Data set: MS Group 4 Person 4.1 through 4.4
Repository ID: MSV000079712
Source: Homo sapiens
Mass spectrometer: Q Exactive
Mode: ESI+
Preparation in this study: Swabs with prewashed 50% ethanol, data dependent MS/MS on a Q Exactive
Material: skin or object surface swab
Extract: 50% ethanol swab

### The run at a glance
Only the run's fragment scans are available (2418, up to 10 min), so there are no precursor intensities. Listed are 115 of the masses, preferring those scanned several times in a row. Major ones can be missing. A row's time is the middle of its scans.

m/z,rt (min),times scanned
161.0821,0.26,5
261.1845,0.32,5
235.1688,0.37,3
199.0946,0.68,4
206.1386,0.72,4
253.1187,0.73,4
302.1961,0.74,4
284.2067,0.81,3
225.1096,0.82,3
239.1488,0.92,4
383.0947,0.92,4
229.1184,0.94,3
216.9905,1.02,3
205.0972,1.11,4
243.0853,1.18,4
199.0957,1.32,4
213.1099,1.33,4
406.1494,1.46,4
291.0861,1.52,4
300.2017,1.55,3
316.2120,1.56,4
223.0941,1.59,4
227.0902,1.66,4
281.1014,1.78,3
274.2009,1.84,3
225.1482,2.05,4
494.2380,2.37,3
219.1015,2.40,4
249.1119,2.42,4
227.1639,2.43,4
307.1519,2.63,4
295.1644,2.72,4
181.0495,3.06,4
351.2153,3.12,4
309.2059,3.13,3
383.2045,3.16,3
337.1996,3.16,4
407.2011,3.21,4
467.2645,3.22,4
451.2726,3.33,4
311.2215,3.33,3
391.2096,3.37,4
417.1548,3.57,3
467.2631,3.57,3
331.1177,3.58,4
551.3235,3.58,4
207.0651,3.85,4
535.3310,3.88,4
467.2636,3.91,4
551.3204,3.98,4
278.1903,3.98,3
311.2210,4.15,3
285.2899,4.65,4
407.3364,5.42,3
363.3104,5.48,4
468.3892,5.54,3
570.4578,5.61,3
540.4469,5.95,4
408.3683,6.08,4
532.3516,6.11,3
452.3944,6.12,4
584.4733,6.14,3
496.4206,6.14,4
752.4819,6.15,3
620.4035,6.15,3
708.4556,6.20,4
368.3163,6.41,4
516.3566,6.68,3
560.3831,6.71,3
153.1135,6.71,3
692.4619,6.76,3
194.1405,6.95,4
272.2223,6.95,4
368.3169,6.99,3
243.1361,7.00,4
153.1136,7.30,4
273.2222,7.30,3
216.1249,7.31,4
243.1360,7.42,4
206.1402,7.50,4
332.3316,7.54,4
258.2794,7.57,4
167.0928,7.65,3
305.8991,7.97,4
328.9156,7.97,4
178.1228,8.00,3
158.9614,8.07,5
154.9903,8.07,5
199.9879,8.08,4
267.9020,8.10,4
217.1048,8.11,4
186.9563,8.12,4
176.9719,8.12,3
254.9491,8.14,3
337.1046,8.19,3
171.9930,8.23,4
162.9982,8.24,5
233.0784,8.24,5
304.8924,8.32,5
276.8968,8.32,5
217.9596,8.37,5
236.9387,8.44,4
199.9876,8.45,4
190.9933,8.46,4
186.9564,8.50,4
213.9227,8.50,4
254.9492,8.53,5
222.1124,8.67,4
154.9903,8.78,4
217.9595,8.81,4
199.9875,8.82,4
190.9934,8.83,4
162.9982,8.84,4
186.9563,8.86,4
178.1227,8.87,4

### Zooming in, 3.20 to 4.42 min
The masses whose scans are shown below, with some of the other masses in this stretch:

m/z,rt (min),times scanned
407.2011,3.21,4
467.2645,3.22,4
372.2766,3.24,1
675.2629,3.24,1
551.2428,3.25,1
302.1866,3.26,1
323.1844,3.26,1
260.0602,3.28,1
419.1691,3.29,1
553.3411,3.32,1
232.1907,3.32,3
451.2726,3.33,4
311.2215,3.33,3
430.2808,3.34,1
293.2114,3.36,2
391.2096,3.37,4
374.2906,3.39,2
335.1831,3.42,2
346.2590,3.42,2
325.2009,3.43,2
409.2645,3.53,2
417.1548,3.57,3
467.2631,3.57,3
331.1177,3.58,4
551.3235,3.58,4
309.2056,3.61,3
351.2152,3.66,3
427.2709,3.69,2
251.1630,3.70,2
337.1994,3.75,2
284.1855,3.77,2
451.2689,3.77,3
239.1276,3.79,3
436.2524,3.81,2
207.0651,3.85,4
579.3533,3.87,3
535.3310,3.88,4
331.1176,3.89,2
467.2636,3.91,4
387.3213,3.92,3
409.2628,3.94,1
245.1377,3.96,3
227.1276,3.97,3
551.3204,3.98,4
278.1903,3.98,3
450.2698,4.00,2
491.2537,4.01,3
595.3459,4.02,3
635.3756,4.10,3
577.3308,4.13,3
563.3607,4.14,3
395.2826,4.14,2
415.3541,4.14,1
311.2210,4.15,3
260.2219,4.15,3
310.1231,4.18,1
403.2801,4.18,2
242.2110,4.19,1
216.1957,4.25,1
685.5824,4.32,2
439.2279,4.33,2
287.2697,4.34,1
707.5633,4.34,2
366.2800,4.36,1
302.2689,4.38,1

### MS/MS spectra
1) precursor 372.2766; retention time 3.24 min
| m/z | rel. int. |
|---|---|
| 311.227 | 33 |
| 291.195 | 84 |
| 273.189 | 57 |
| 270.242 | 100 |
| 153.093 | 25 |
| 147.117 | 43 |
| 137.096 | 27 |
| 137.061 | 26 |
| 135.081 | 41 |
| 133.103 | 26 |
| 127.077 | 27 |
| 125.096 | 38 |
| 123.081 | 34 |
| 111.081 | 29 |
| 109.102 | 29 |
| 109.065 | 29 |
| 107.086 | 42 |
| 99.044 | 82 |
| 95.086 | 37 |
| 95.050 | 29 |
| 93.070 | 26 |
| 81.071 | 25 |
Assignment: Small ions: 147.117 C11H15+, 137.096 C9H13O+, 135.081 C9H11O+, 125.096 C8H13O+, 123.081 C8H11O+, 111.081 C7H11O+, 109.102 C8H13+, 109.065 C7H9O+, 107.086 C8H11+, 99.044 C5H7O2+, 95.086 C7H11+, 95.050 C6H7O+, 93.070 C7H9+. No formula scored well. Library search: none.

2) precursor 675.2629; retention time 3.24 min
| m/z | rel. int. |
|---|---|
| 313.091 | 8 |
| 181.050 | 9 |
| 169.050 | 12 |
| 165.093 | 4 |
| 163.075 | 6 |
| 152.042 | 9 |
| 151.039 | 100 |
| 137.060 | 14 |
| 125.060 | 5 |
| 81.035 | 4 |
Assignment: Tentatively COc1cc(CC(CO)C(CO)Cc2ccc(OC3OC(COC(=O)c4ccc(O)c(OC)c4)C(O)C(O)C3O)c(OC)c2)ccc1O or a related isomer (C34H42O14, [M+H]+).
Peaks:
- m/z 313.091 C14H17O8+
- m/z 181.050 C9H9O4+
- m/z 169.050 C8H9O4+
- m/z 163.075 C10H11O2+
- m/z 151.039 C8H7O3+
- m/z 137.060 C8H9O2+
- m/z 125.060 C7H9O2+
Ranked candidates for C34H42O14 [M+H]+:
- COc1cc(CC(CO)C(CO)Cc2ccc(OC3OC(COC(=O)c4ccc(O)c(OC)c4)C(O)C(O)C3O)c(OC)c2)ccc1O: 41%
- other: 59%

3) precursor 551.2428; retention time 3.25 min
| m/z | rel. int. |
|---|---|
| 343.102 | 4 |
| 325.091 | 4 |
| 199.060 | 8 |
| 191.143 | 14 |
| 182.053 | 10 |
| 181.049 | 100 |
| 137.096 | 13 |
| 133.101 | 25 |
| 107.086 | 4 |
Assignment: Small ions: 137.096 C9H13O+, 133.101 C10H13+. No formula scored well. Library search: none.

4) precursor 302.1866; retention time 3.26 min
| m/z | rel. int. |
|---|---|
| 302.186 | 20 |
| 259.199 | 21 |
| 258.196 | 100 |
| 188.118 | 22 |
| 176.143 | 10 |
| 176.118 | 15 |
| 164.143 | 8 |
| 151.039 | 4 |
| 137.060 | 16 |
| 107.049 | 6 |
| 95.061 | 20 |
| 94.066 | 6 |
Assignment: Precursor loses CO2 to 258.196. Ranked ion formulas (unconfirmed): C17H24N3O2+, score 0.79. If right, neutral C17H23N3O2, [M+H]+. If C17H24N3O2+: fragments: 258.196 C16H24N3+, 188.118 C11H14N3+, 176.143 C12H18N+, 176.118 C10H14N3+, 164.143 C11H18N+, 137.060 C8H9O2+, 107.049 C7H7O+, 95.061 C5H7N2+, 94.066 C6H8N+. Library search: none.

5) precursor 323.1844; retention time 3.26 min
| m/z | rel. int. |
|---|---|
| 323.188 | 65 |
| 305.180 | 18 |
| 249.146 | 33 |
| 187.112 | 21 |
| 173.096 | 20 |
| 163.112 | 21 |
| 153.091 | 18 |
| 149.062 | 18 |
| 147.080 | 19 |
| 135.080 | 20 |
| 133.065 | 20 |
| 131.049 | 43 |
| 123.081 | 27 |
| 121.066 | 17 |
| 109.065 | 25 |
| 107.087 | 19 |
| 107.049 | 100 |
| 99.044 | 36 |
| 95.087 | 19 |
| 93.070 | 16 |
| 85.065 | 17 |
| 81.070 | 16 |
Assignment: Small ions: 163.112 C11H15O+, 135.080 C9H11O+, 123.081 C8H11O+, 109.065 C7H9O+, 107.049 C7H7O+, 99.044 C5H7O2+, 93.070 C7H9+, 85.065 C5H9O+, 81.070 C6H9+. Ranked ion formulas (unconfirmed): C18H27O5+, score 0.15. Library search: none. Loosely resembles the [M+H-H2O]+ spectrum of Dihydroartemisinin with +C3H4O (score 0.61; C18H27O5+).

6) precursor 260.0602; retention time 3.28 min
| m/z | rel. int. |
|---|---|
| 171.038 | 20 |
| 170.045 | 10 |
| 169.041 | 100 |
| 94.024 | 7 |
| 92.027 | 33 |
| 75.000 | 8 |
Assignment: Ranked ion formulas (unconfirmed): C12H16Cl2NO+, score 0.36. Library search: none.

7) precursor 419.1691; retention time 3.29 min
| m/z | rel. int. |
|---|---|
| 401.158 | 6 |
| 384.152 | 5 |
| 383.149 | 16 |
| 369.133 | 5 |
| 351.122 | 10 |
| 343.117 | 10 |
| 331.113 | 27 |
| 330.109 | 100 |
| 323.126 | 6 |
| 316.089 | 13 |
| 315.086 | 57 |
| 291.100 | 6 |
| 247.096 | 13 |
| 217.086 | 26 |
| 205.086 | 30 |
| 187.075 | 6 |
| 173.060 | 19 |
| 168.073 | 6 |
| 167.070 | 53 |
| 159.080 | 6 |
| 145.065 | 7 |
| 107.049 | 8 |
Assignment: [M+H]+ of C22H26O8; probably syringaresinol, COc1cc(C2OCC3C(c4cc(OC)c(O)c(OC)c4)OCC23)cc(OC)c1O or a near isomer.
Peaks:
- m/z 383.149 C22H23O6+ (2 H2O lost)
- m/z 369.133 C21H21O6+
- m/z 351.122 C21H19O5+
- m/z 343.117 C19H19O6+ (C3H8O2 lost)
- m/z 330.109 C18H18O6+•
- m/z 315.086 C17H15O6+
- m/z 247.096 C14H15O4+
- m/z 217.086 C13H13O3+
- m/z 205.086 C12H13O3+
- m/z 187.075 C12H11O2+
- m/z 173.060 C11H9O2+
- m/z 167.070 C9H11O3+
- m/z 159.080 C11H11O+
- m/z 145.065 C10H9O+
- m/z 107.049 C7H7O+
Ranked candidates for C22H26O8 [M+H]+:
- syringaresinol, COc1cc(C2OCC3C(c4cc(OC)c(O)c(OC)c4)OCC23)cc(OC)c1O: 33%
- other: 67%

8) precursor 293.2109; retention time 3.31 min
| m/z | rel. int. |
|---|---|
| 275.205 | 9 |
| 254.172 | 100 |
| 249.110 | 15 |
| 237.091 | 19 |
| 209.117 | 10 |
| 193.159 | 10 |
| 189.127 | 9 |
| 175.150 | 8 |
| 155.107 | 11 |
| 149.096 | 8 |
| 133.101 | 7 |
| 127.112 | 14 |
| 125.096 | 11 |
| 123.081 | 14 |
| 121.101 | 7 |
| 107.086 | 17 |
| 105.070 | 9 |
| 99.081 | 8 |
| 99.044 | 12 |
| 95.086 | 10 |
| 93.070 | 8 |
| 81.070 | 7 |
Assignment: Composition C18H29O3+; not identified further. Much of the strong signal is not assigned to this ion.

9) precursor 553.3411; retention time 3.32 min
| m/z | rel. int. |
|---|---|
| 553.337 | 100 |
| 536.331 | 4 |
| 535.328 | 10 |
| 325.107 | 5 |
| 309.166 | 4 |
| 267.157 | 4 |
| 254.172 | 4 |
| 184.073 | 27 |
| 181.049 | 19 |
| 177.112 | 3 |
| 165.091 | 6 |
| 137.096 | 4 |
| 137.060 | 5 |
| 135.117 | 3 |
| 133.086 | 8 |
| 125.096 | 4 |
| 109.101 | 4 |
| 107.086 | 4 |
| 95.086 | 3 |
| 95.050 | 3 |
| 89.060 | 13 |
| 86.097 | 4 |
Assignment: Small ions: 137.096 C9H13O+, 135.117 C10H15+, 133.086 C6H13O3+, 125.096 C8H13O+, 109.101 C8H13+, 107.086 C8H11+, 95.086 C7H11+, 95.050 C6H7O+, 89.060 C4H9O2+, 86.097 C5H12N+. Often a marker: 133.086 (polyethylene glycol unit), 89.060 (polyethylene glycol unit); isomers are possible. No formula scored well. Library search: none.

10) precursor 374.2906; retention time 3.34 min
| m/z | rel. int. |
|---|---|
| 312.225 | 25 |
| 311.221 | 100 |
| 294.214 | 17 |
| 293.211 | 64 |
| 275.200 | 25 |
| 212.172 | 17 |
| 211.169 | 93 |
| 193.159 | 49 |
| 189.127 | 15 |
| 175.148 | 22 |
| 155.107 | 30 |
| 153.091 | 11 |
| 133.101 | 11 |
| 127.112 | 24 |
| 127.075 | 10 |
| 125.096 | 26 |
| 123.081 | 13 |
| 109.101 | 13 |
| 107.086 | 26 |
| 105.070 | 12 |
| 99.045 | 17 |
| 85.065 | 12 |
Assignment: Likely formula C20H36O5 ([M+NH4]+, ion C20H40NO5+). This scan alone may not settle the call.
Peaks:
- m/z 311.221 C18H31O4+
- m/z 293.211 C18H29O3+
- m/z 275.200 C18H27O2+
- m/z 211.169 C13H23O2+
- m/z 193.159 C13H21O+
- m/z 189.127 C13H17O+
- m/z 175.148 C13H19+
- m/z 155.107 C9H15O2+
- m/z 153.091 C9H13O2+
- m/z 133.101 C10H13+
- m/z 127.112 C8H15O+
- m/z 127.075 C7H11O2+
- m/z 125.096 C8H13O+
- m/z 123.081 C8H11O+
- m/z 109.101 C8H13+
- m/z 107.086 C8H11+
- m/z 105.070 C8H9+
- m/z 99.045 C5H7O2+
- m/z 85.065 C5H9O+

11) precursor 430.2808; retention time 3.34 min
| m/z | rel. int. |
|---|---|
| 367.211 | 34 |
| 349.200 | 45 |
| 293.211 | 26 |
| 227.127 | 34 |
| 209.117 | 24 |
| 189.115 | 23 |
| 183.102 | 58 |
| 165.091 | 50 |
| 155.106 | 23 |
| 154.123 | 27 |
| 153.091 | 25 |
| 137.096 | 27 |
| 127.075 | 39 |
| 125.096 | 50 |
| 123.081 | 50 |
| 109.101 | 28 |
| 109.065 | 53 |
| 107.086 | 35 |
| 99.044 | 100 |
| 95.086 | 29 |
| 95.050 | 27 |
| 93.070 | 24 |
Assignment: Composition C22H40NO7+; not identified further. This scan alone may not settle the call.
Peaks:
- m/z 367.211 C20H31O6+
- m/z 349.200 C20H29O5+
- m/z 293.211 C18H29O3+
- m/z 227.127 C12H19O4+
- m/z 209.117 C12H17O3+
- m/z 189.115 C12H15NO+•
- m/z 183.102 C10H15O3+
- m/z 165.091 C10H13O2+
- m/z 155.106 C9H15O2+
- m/z 154.123 C9H16NO+
- m/z 153.091 C9H13O2+
- m/z 137.096 C9H13O+
- m/z 127.075 C7H11O2+
- m/z 125.096 C8H13O+
- m/z 123.081 C8H11O+
- m/z 109.101 C8H13+
- m/z 109.065 C7H9O+
- m/z 107.086 C8H11+
- m/z 99.044 C5H7O2+
- m/z 95.086 C7H11+
- m/z 95.050 C6H7O+
- m/z 93.070 C7H9+

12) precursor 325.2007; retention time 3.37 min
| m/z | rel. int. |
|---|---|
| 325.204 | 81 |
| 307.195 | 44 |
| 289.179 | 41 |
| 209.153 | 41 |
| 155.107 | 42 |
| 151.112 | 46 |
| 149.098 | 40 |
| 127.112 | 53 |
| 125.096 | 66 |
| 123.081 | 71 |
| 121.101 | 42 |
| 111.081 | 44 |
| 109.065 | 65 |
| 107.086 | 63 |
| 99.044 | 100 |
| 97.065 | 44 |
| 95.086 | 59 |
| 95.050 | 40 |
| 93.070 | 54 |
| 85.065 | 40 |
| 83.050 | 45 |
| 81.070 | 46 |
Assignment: Precursor loses 2 H2O to 289.179. Small ions: 155.107 C9H15O2+, 151.112 C10H15O+, 127.112 C8H15O+, 125.096 C8H13O+, 123.081 C8H11O+, 121.101 C9H13+, 111.081 C7H11O+, 109.065 C7H9O+, 107.086 C8H11+, 99.044 C5H7O2+, 97.065 C6H9O+, 95.086 C7H11+, 95.050 C6H7O+, 93.070 C7H9+, 85.065 C5H9O+, 83.050 C5H7O+, 81.070 C6H9+. No formula scored well. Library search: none.

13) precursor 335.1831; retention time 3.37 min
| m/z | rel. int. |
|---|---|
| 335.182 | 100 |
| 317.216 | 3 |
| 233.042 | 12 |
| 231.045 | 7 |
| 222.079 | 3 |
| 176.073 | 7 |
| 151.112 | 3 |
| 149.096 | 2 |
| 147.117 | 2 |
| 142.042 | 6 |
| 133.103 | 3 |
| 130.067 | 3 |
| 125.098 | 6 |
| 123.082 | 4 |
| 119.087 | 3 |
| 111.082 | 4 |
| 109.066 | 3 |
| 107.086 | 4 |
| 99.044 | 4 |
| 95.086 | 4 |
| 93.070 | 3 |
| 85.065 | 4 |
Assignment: Tentative composition C17H28NaO5+. Another ion of the same compound would help confirm this.

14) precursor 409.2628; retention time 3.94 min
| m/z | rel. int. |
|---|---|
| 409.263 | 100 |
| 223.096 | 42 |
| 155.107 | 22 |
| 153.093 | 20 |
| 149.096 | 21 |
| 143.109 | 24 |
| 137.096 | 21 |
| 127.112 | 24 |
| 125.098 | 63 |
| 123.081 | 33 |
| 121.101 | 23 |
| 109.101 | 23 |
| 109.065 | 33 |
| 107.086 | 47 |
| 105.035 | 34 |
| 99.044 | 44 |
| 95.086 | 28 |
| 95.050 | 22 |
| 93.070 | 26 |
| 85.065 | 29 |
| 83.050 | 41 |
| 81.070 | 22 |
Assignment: Small ions: 155.107 C9H15O2+, 149.096 C10H13O+, 137.096 C9H13O+, 127.112 C8H15O+, 123.081 C8H11O+, 121.101 C9H13+, 109.101 C8H13+, 109.065 C7H9O+, 107.086 C8H11+, 99.044 C5H7O2+, 95.086 C7H11+, 95.050 C6H7O+, 93.070 C7H9+, 85.065 C5H9O+, 83.050 C5H7O+, 81.070 C6H9+. No formula scored well. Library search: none.

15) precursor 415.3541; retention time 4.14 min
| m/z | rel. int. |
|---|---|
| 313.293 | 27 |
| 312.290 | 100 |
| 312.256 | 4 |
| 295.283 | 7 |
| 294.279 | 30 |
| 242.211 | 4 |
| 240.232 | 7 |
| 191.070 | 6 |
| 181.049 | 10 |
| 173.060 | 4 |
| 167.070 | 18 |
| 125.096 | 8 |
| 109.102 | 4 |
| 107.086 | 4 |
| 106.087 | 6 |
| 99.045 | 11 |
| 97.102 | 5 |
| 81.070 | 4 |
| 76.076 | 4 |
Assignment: Likely formula C23H46N2O4 ([M+H]+, ion C23H47N2O4+).
Peaks:
- m/z 312.290 C19H38NO2+
- m/z 294.279 C19H36NO+
- m/z 242.211 C14H28NO2+
- m/z 240.232 C15H30NO+
- m/z 167.070 C9H11O3+
- m/z 125.096 C8H13O+
- m/z 109.102 C8H13+
- m/z 107.086 C8H11+
- m/z 106.087 C4H12NO2+
- m/z 99.045 C5H7O2+
- m/z 97.102 C7H13+
- m/z 81.070 C6H9+
- m/z 76.076 C3H10NO+

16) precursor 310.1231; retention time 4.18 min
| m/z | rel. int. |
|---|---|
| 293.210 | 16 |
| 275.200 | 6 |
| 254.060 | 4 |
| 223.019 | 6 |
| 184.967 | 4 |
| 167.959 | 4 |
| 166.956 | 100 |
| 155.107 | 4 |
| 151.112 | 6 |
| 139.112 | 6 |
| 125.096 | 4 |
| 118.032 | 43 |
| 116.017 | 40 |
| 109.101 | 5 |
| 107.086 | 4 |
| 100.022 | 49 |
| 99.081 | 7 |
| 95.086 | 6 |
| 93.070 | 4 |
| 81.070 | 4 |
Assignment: Small ions: 151.112 C10H15O+, 139.112 C9H15O+, 109.101 C8H13+, 99.081 C6H11O+, 95.086 C7H11+. No formula scored well. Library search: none.

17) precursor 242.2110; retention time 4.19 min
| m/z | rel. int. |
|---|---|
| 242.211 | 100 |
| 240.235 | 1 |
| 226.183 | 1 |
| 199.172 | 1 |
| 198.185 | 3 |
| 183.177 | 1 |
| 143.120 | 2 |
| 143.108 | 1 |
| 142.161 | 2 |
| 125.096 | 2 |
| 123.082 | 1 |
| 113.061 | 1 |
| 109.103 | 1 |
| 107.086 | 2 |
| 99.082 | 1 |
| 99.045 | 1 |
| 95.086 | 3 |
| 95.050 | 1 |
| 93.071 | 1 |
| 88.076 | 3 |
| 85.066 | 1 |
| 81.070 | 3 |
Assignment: Tentative composition C14H28NO2+.

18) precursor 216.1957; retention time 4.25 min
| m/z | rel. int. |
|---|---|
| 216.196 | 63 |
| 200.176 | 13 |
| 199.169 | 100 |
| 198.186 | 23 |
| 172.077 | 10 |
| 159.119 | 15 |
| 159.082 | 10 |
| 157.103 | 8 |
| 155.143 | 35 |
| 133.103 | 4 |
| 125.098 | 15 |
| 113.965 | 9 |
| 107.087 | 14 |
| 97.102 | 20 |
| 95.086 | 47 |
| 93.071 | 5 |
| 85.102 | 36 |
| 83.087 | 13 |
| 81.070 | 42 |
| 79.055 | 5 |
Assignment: Likely formula C12H25NO2 ([M+H]+, ion C12H26NO2+).
Peaks:
- m/z 216.196 precursor
- m/z 199.169 C12H23O2+ (NH3 lost)
- m/z 198.186 C12H24NO+ (H2O lost)
- m/z 155.143 C10H19O+ (C2H7NO lost)
- m/z 97.102 C7H13+
- m/z 95.086 C7H11+
- m/z 85.102 C6H13+
- m/z 81.070 C6H9+
- m/z 79.055 C6H7+
Ranked candidates for C12H25NO2 [M+H]+:
- NAE 10:0, CCCCCCCCCC(=O)NCCO: 46%
- 2-aminoethyl decanoate, CCCCCCCCCC(=O)OCCN: 6%
- other: 48%

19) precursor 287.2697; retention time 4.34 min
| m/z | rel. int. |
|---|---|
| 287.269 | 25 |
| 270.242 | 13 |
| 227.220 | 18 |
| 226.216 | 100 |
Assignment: Likely formula C16H34N2O2 ([M+H]+, ion C16H35N2O2+).
Peaks:
- m/z 287.269 precursor
- m/z 270.242 C16H32NO2+ (NH3 lost)
- m/z 226.216 C14H28NO+ (C2H7NO lost)
Ranked candidates for C16H34N2O2 [M+H]+:
- N-[2-(2-hydroxyethylamino)ethyl]dodecanamide, CCCCCCCCCCCC(=O)NCCNCCO: 47%
- N-(2-aminoethyl)-N-(2-hydroxyethyl)dodecanamide, CCCCCCCCCCCC(=O)N(CCN)CCO: 5%
- other: 48%

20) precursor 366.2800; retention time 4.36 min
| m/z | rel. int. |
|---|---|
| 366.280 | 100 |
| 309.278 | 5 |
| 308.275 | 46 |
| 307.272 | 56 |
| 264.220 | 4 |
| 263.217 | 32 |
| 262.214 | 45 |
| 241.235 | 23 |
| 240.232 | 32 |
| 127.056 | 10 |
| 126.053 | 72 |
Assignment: Tentatively Lauramidopropyl betaine, CCCCCCCCCCCC(=O)NCCC[N+](C)(C)CC(=O)[O-] or a related isomer (C19H38N2O3, [M+Na]+). The selected precursor is its M+1 isotope peak.

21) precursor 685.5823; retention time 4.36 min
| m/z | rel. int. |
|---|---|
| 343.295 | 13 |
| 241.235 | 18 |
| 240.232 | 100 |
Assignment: Composition C38H77N4O6+; not identified further.
Peaks:
- m/z 343.295 C19H39N2O3+
- m/z 240.232 C15H30NO+

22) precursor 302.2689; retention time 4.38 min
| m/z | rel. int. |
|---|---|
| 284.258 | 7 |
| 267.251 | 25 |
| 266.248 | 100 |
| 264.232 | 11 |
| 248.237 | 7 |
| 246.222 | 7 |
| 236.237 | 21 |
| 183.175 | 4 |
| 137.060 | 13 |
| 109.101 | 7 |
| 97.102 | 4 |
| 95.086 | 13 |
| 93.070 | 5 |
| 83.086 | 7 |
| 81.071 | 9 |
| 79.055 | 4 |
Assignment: Likely formula C17H35NO3 ([M+H]+, ion C17H36NO3+).
Peaks:
- m/z 284.258 C17H34NO2+ (H2O lost)
- m/z 266.248 C17H32NO+ (2 H2O lost)
- m/z 248.237 C17H30N+ (3 H2O lost)
- m/z 236.237 C16H30N+
- m/z 183.175 C12H23O+
- m/z 109.101 C8H13+
- m/z 97.102 C7H13+
- m/z 95.086 C7H11+
- m/z 93.070 C7H9+
- m/z 83.086 C6H11+
- m/z 81.071 C6H9+
- m/z 79.055 C6H7+

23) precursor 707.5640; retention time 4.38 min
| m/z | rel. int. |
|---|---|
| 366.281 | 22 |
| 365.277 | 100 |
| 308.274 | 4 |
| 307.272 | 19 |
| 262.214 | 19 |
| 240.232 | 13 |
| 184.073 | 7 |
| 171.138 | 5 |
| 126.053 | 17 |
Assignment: Composition C38H76N4NaO6+; not identified further.
Peaks:
- m/z 307.272 C17H36N2NaO+
- m/z 262.214 C15H29NNaO+
- m/z 240.232 C15H30NO+
- m/z 171.138 C10H19O2+
- m/z 126.053 C4H9NNaO2+

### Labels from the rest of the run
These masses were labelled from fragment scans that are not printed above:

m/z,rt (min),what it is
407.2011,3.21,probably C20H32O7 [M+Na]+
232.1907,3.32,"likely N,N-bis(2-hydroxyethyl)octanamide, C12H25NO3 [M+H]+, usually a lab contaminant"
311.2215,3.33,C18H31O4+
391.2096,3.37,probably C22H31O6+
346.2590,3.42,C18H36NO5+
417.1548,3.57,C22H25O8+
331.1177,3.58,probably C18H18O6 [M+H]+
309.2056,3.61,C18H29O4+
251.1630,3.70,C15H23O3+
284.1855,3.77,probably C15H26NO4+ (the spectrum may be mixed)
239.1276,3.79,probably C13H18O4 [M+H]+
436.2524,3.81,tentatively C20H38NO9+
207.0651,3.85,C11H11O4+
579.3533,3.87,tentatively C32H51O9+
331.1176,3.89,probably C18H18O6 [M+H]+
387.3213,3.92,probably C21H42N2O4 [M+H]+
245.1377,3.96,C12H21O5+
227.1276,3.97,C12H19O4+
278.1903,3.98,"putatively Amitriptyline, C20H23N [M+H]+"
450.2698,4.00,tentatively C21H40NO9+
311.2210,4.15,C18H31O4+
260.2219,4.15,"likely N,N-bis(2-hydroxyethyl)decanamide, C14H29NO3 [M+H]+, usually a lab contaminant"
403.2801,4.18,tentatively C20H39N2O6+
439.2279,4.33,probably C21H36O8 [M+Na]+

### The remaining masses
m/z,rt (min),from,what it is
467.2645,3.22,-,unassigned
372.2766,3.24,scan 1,unassigned
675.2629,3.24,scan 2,"tentatively COc1cc(CC(CO)C(CO)Cc2ccc(OC3OC(COC(=O)c4ccc(O)c(OC)c4)C(O)C(O)C3O)c(OC)c2)ccc1O or an isomer, C34H42O14 [M+H]+"
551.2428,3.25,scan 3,unassigned
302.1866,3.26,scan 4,unassigned
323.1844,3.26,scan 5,unassigned
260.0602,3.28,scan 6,unassigned
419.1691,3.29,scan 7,"likely syringaresinol or an isomer, C22H26O8 [M+H]+"
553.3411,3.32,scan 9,unassigned
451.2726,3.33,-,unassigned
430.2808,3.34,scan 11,probably C22H40NO7+
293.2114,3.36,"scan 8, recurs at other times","probably C18H29O3+ (the spectrum may be mixed) (perhaps background, or a peak's tail)"
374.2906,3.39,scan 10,probably C20H36O5 [M+NH4]+
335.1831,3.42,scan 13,tentatively C17H28NaO5+
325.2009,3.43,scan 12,unassigned
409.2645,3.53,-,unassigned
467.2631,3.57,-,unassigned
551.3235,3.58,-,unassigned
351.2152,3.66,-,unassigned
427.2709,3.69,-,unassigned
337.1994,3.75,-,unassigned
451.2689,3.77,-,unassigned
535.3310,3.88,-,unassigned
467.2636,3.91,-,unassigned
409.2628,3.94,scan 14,unassigned
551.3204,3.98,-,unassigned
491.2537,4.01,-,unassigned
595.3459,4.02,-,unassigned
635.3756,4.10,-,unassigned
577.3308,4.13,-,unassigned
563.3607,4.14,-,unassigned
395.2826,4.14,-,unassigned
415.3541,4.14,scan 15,probably C23H46N2O4 [M+H]+
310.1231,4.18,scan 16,unassigned
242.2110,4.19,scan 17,tentatively C14H28NO2+
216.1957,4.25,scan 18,probably C12H25NO2 [M+H]+
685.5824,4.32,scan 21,C38H77N4O6+
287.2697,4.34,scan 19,probably C16H34N2O2 [M+H]+
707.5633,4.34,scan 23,C38H76N4NaO6+
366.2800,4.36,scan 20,perhaps an isotope peak of C19H38N2NaO3+
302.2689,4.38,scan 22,probably C17H35NO3 [M+H]+